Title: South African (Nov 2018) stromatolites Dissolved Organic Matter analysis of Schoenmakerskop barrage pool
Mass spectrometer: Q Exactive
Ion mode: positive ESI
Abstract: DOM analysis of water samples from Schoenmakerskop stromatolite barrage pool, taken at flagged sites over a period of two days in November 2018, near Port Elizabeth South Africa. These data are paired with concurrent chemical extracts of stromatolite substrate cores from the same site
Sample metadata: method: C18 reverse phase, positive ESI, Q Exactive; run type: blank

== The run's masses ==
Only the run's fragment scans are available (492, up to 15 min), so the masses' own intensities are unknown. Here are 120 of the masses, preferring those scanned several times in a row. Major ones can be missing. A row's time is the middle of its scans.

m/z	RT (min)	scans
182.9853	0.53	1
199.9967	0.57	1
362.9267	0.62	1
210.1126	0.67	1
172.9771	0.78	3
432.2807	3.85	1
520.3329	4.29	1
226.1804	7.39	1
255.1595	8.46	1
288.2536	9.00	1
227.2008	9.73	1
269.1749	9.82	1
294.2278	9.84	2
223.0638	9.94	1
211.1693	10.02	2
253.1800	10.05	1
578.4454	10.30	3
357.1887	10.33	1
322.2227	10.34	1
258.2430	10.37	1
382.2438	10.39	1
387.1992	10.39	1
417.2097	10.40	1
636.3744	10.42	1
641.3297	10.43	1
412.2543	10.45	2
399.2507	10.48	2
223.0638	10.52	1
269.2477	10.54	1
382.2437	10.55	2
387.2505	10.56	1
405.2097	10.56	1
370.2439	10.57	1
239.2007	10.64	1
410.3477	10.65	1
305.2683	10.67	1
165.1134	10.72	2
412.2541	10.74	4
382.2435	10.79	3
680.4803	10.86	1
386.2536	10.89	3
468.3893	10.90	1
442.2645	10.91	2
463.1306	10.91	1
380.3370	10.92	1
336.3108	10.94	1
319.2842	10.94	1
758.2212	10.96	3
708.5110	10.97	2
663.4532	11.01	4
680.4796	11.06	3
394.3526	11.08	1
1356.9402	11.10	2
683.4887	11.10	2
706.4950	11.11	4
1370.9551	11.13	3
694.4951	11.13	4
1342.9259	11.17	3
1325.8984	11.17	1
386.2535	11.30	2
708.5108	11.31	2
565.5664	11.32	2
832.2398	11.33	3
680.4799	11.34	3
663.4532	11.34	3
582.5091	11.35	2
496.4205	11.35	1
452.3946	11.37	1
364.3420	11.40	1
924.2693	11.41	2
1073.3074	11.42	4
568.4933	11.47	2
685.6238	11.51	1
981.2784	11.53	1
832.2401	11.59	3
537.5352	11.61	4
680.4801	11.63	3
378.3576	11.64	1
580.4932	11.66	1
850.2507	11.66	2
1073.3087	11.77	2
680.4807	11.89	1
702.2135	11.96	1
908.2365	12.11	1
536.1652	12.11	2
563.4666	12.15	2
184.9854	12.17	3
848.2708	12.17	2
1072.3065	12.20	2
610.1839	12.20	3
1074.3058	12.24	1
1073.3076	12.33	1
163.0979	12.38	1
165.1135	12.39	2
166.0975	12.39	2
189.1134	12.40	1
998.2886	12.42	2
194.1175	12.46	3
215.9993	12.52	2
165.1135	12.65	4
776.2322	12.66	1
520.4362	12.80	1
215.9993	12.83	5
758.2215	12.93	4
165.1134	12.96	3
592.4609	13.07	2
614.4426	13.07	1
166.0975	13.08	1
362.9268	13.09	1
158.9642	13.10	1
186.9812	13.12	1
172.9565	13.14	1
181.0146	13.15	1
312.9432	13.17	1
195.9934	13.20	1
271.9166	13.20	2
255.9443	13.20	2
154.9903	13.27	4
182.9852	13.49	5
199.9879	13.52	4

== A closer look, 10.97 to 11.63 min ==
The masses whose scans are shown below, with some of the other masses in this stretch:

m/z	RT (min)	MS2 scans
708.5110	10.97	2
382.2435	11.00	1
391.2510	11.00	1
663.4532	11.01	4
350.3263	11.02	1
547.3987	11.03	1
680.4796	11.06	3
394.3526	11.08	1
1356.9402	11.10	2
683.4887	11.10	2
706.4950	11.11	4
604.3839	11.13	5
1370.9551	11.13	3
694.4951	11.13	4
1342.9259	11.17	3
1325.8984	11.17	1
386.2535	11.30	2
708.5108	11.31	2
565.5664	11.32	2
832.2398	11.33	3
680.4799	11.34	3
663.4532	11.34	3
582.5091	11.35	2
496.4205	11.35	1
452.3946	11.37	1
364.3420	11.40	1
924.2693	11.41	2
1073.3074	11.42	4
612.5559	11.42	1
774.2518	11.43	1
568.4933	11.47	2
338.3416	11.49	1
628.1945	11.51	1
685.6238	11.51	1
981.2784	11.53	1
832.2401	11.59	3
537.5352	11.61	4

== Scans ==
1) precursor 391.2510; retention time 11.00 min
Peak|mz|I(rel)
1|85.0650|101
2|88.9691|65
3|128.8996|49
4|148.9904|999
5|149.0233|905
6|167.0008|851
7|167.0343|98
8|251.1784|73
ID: Ion C20H39O5S+, likely [M+H]+ of C20H38O5S; structure open. A better scan would help confirm this. (p = 0.82).
Possible structures for C20H38O5S [M+H]+ (probability): CCCCC(CC)COC(=O)CS(=O)CC(=O)OCC(CC)CCCC (in silico): 10% | bis(2-ethylhexyl) 2-hydroxysulfanylbutanedioate, CCCCC(CC)COC(=O)CC(SO)C(=O)OCC(CC)CCCC: 3% | none of these: 87%
Annotated peaks: 85.0650 C5H9O+ | 88.9691 C2HO2S+ | 148.9904 C4H5O4S+ | 167.0008 C4H7O5S+

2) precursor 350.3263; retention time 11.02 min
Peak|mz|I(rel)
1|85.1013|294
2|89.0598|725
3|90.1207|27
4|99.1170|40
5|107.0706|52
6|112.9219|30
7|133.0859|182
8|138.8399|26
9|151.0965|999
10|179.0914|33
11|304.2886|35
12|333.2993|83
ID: Tentatively 2-[2-(2-tridecoxyethoxy)ethoxy]ethanol, CCCCCCCCCCCCCOCCOCCOCCO or a related isomer (C19H40O4, [M+NH4]+). (p = 0.57). Likely class: Organooxygen compounds.
Annotated peaks: 85.1013 C6H13+ | 99.1170 C7H15+ | 107.0706 C4H11O3+ | 151.0965 C6H15O4+ | 333.2993 C19H41O4+ (loss of NH3)

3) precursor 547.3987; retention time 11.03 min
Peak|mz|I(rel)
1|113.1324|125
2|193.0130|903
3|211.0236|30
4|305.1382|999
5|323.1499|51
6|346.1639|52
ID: Ion C33H55O6+, likely [M+H]+ of C33H54O6; structure open. (p = 0.99). Likely class: Benzene and substituted derivatives.
Annotated peaks: 113.1324 C8H17+ | 193.0130 C9H5O5+ | 305.1382 C17H21O5+ | 323.1499 C17H23O6+

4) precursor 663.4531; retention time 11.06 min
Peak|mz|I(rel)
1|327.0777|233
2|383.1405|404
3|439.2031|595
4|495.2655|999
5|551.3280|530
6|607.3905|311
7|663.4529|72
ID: [M+H]+ of Tris(2,4-di-tert-butylphenyl)phosphate (C42H63O4P); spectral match. CC(C)(C)c1ccc(OP(=O)(Oc2ccc(C(C)(C)C)cc2C(C)(C)C)Oc2ccc(C(C)(C)C)cc2C(C)(C)C)c(C(C)(C)C)c1. Class: Organic acids and derivatives > Organic phosphoric acids and derivatives.
Annotated peaks: 383.1405 C22H24O4P+ | 439.2031 C26H32O4P+ | 495.2655 C30H40O4P+ | 551.3280 C34H48O4P+ | 607.3905 C38H56O4P+ (loss of C4H8) | 663.4529 precursor

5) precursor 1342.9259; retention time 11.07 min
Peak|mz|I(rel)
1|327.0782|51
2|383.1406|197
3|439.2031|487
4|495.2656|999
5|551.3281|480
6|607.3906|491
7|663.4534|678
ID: Tentatively Tris(2,4-di-tert-butylphenyl)phosphate, CC(C)(C)c1ccc(OP(=O)(Oc2ccc(C(C)(C)C)cc2C(C)(C)C)Oc2ccc(C(C)(C)C)cc2C(C)(C)C)c(C(C)(C)C)c1 (C42H63O4P, [2M+NH4]+). Another ion of the same compound would help confirm this. (p = 0.63).
Annotated peaks: 327.0782 C18H16O4P+ | 383.1406 C22H24O4P+

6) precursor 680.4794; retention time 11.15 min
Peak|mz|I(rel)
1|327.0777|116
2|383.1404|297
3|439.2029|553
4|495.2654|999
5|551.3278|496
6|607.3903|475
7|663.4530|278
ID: Elutes with scan 4, and together they fit one molecule, C42H63O4P, as [M+H]+ there and [M+NH4]+ here. [M+NH4]+ of C42H63O4P, probably Tris(2,4-di-tert-butylphenyl)phosphate, CC(C)(C)c1ccc(OP(=O)(Oc2ccc(C(C)(C)C)cc2C(C)(C)C)Oc2ccc(C(C)(C)C)cc2C(C)(C)C)c(C(C)(C)C)c1. (p = 0.84). Likely class: Organic phosphoric acids and derivatives.
Possible structures for C42H63O4P [M+NH4]+ (probability): Tris(2,4-di-tert-butylphenyl)phosphate, CC(C)(C)c1ccc(OP(=O)(Oc2ccc(C(C)(C)C)cc2C(C)(C)C)Oc2ccc(C(C)(C)C)cc2C(C)(C)C)c(C(C)(C)C)c1: 84% | none of these: 16%
Annotated peaks: 327.0777 C18H16O4P+ | 383.1404 C22H24O4P+ | 439.2029 C26H32O4P+ | 495.2654 C30H40O4P+ | 551.3278 C34H48O4P+ | 607.3903 C38H56O4P+ (loss of C4H11N) | 663.4530 C42H64O4P+ (loss of NH3)

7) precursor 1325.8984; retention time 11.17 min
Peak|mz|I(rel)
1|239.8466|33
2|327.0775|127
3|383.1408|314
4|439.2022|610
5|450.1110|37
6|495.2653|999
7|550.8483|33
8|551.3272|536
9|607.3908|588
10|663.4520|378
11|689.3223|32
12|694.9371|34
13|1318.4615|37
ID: Comes out with scan 5, and together they fit one molecule, C42H63O4P, as [2M+NH4]+ there and [2M+H]+ here. Tentatively Tris(2,4-di-tert-butylphenyl)phosphate, CC(C)(C)c1ccc(OP(=O)(Oc2ccc(C(C)(C)C)cc2C(C)(C)C)Oc2ccc(C(C)(C)C)cc2C(C)(C)C)c(C(C)(C)C)c1 (C42H63O4P, [2M+H]+). Another ion of the same compound would help confirm this. (p = 0.63).
Annotated peaks: 327.0775 C18H16O4P+ | 383.1408 C22H24O4P+

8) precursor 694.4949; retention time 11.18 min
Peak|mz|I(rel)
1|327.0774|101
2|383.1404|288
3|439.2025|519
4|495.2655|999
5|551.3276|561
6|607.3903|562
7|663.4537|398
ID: Mass differences fit CH5N to 663.4537. Formula candidates: C43H69NO4P+ 0.09. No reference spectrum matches.

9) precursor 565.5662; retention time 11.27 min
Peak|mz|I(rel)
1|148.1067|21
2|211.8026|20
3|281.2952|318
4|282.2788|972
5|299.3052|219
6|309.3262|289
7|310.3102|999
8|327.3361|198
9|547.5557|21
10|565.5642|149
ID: [M+H]+ of C36H72N2O2; probably N-[2-(hexadecanoylamino)ethyl]octadecanamide, CCCCCCCCCCCCCCCCCC(=O)NCCNC(=O)CCCCCCCCCCCCCCC or a near isomer. (p = 0.73). Likely class: Fatty Acyls.
Annotated peaks: 281.2952 C18H37N2+ | 282.2788 C18H36NO+ | 299.3052 C18H39N2O+ | 309.3262 C20H41N2+ | 310.3102 C20H40NO+ | 327.3361 C20H43N2O+ | 565.5642 precursor

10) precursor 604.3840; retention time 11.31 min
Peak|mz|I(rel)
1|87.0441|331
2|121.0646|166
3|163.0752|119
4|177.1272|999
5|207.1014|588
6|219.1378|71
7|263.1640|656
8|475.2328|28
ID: [M+NH4]+ of C34H50O8, probably Cc1cc(CCC(=O)OCCOCCOCCOC(=O)CCc2cc(C)c(O)c(C(C)(C)C)c2)cc(C(C)(C)C)c1O. (p = 0.85). Likely class: Benzene and substituted derivatives.
Possible structures for C34H50O8 [M+NH4]+ (probability): Cc1cc(CCC(=O)OCCOCCOCCOC(=O)CCc2cc(C)c(O)c(C(C)(C)C)c2)cc(C(C)(C)C)c1O: 85% | none of these: 15%
Annotated peaks: 87.0441 C4H7O2+ | 121.0646 C8H9O+ | 163.0752 C10H11O2+ | 177.1272 C12H17O+ from *Cc1cc(C)c(O)c(C(C)(C)C)c1 | 207.1014 C12H15O3+ | 219.1378 C14H19O2+ from *C(=O)CCc1cc(C)c(O)c(C(C)(C)C)c1 | 263.1640 C16H23O3+ from *CCOC(=O)CCc1cc(C)c(O)c(C(C)(C)C)c1

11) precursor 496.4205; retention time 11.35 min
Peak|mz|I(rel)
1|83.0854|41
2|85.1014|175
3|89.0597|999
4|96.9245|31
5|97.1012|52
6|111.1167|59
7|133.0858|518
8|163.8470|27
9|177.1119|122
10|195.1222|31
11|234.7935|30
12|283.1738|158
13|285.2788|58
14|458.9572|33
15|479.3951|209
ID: Tentatively 3,6,9,12,15,18-Hexaoxadotriacontan-1-ol, CCCCCCCCCCCCCCOCCOCCOCCOCCOCCOCCO or a related isomer (C26H54O7, [M+NH4]+). (p = 0.59). Likely class: Organooxygen compounds.
Annotated peaks: 83.0854 C6H11+ | 85.1014 C6H13+ | 97.1012 C7H13+ | 111.1167 C8H15+ | 283.1738 C12H27O7+ | 479.3951 C26H55O7+ (loss of NH3)

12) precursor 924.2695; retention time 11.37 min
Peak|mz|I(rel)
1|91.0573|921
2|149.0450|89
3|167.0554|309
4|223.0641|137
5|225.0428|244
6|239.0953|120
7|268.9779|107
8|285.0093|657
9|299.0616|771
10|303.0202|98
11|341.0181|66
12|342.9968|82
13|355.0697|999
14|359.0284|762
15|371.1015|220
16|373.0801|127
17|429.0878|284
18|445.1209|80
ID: Reads as siloxane background ion. (p = 0.95)

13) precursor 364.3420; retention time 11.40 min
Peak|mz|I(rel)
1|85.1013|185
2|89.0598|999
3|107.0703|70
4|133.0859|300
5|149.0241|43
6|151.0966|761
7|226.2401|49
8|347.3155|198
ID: Tentatively 2-[2-(2-tetradecoxyethoxy)ethoxy]ethanol, CCCCCCCCCCCCCCOCCOCCOCCO or a related isomer (C20H42O4, [M+NH4]+). (p = 0.61). Likely class: Organooxygen compounds.
Annotated peaks: 85.1013 C6H13+ | 107.0703 C4H11O3+ | 151.0966 C6H15O4+ | 347.3155 C20H43O4+ (loss of NH3)

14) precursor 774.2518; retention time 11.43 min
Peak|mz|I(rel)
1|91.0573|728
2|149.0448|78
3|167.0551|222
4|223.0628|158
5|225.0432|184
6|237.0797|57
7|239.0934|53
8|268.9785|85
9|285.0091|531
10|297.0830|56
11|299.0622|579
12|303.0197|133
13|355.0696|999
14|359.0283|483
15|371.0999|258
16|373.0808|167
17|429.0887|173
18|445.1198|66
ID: Reads as siloxane background ion. (p = 0.95)

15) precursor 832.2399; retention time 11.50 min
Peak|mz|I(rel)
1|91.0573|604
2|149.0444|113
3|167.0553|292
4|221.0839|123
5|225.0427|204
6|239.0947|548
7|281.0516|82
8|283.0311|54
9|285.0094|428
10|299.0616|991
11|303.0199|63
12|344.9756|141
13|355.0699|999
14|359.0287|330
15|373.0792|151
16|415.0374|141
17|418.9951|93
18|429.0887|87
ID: Reads as siloxane background ion. (p = 0.95)

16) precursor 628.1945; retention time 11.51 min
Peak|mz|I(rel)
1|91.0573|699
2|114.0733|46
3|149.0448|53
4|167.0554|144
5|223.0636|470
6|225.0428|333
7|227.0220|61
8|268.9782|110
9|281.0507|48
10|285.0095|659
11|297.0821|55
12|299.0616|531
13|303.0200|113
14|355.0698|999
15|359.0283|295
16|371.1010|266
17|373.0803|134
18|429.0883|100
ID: Reads as siloxane background ion. (p = 0.95)

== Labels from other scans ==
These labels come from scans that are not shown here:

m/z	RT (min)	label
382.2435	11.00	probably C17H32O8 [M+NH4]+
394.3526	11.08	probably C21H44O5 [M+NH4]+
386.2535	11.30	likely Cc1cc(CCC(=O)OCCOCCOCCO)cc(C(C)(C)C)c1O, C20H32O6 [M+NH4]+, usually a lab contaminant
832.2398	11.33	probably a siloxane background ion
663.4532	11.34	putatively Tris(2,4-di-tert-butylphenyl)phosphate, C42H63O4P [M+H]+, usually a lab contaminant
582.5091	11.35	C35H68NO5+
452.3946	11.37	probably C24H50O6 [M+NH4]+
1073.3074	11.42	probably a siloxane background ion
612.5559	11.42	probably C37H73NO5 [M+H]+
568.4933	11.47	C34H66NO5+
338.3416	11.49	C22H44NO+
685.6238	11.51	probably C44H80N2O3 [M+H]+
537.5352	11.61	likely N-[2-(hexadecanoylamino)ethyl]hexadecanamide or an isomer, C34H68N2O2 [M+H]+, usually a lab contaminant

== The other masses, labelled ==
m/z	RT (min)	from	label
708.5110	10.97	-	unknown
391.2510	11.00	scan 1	probably C20H38O5S [M+H]+
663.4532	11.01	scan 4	putatively Tris(2,4-di-tert-butylphenyl)phosphate, C42H63O4P [M+H]+, usually a lab contaminant
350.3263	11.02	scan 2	tentatively 2-[2-(2-tridecoxyethoxy)ethoxy]ethanol or an isomer, C19H40O4 [M+NH4]+, usually a lab contaminant
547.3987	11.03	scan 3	probably C33H54O6 [M+H]+
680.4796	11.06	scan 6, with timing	probably [M+NH4]+ of the molecule that gives 663.4532 (putatively Tris(2,4-di-tert-butylphenyl)phosphate), usually a lab contaminant
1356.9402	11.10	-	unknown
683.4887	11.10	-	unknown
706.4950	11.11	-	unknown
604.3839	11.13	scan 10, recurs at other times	likely Cc1cc(CCC(=O)OCCOCCOCCOC(=O)CCc2cc(C)c(O)c(C(C)(C)C)c2)cc(C(C)(C)C)c1O, C34H50O8 [M+NH4]+, usually a lab contaminant (perhaps background, or a peak's tail)
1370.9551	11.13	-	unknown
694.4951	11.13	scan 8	unknown
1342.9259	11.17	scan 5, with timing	probably [2M+NH4]+ of the molecule that gives 1325.8984 (tentatively Tris(2,4-di-tert-butylphenyl)phosphate), usually a lab contaminant
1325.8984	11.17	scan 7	tentatively Tris(2,4-di-tert-butylphenyl)phosphate, C42H63O4P [2M+H]+, usually a lab contaminant
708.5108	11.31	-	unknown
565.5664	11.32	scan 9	likely N-[2-(hexadecanoylamino)ethyl]octadecanamide or an isomer, C36H72N2O2 [M+H]+, usually a lab contaminant
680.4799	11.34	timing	probably [M+NH4]+ of the molecule that gives 663.4532 (putatively Tris(2,4-di-tert-butylphenyl)phosphate), usually a lab contaminant
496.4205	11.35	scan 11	tentatively 3,6,9,12,15,18-Hexaoxadotriacontan-1-ol or an isomer, C26H54O7 [M+NH4]+, usually a lab contaminant
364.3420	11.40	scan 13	tentatively 2-[2-(2-tetradecoxyethoxy)ethoxy]ethanol or an isomer, C20H42O4 [M+NH4]+, usually a lab contaminant
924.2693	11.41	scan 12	probably a siloxane background ion
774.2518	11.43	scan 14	probably a siloxane background ion
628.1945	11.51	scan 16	probably a siloxane background ion
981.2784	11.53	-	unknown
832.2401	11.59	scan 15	probably a siloxane background ion

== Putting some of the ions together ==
- At 11.01 min, 2 masses probably come from one molecule, putatively Tris(2,4-di-tert-butylphenyl)phosphate (C42H63O4P), usually a lab contaminant: 663.4532 [M+H]+ and 680.4796 [M+NH4]+.
- At 11.17 min, 2 masses probably come from one molecule, tentatively Tris(2,4-di-tert-butylphenyl)phosphate (C42H63O4P), usually a lab contaminant: 1325.8984 [2M+H]+ and 1342.9259 [2M+NH4]+.
- At 11.34 min, 2 masses probably come from one molecule, putatively Tris(2,4-di-tert-butylphenyl)phosphate (C42H63O4P), usually a lab contaminant: 663.4532 [M+H]+ and 680.4799 [M+NH4]+.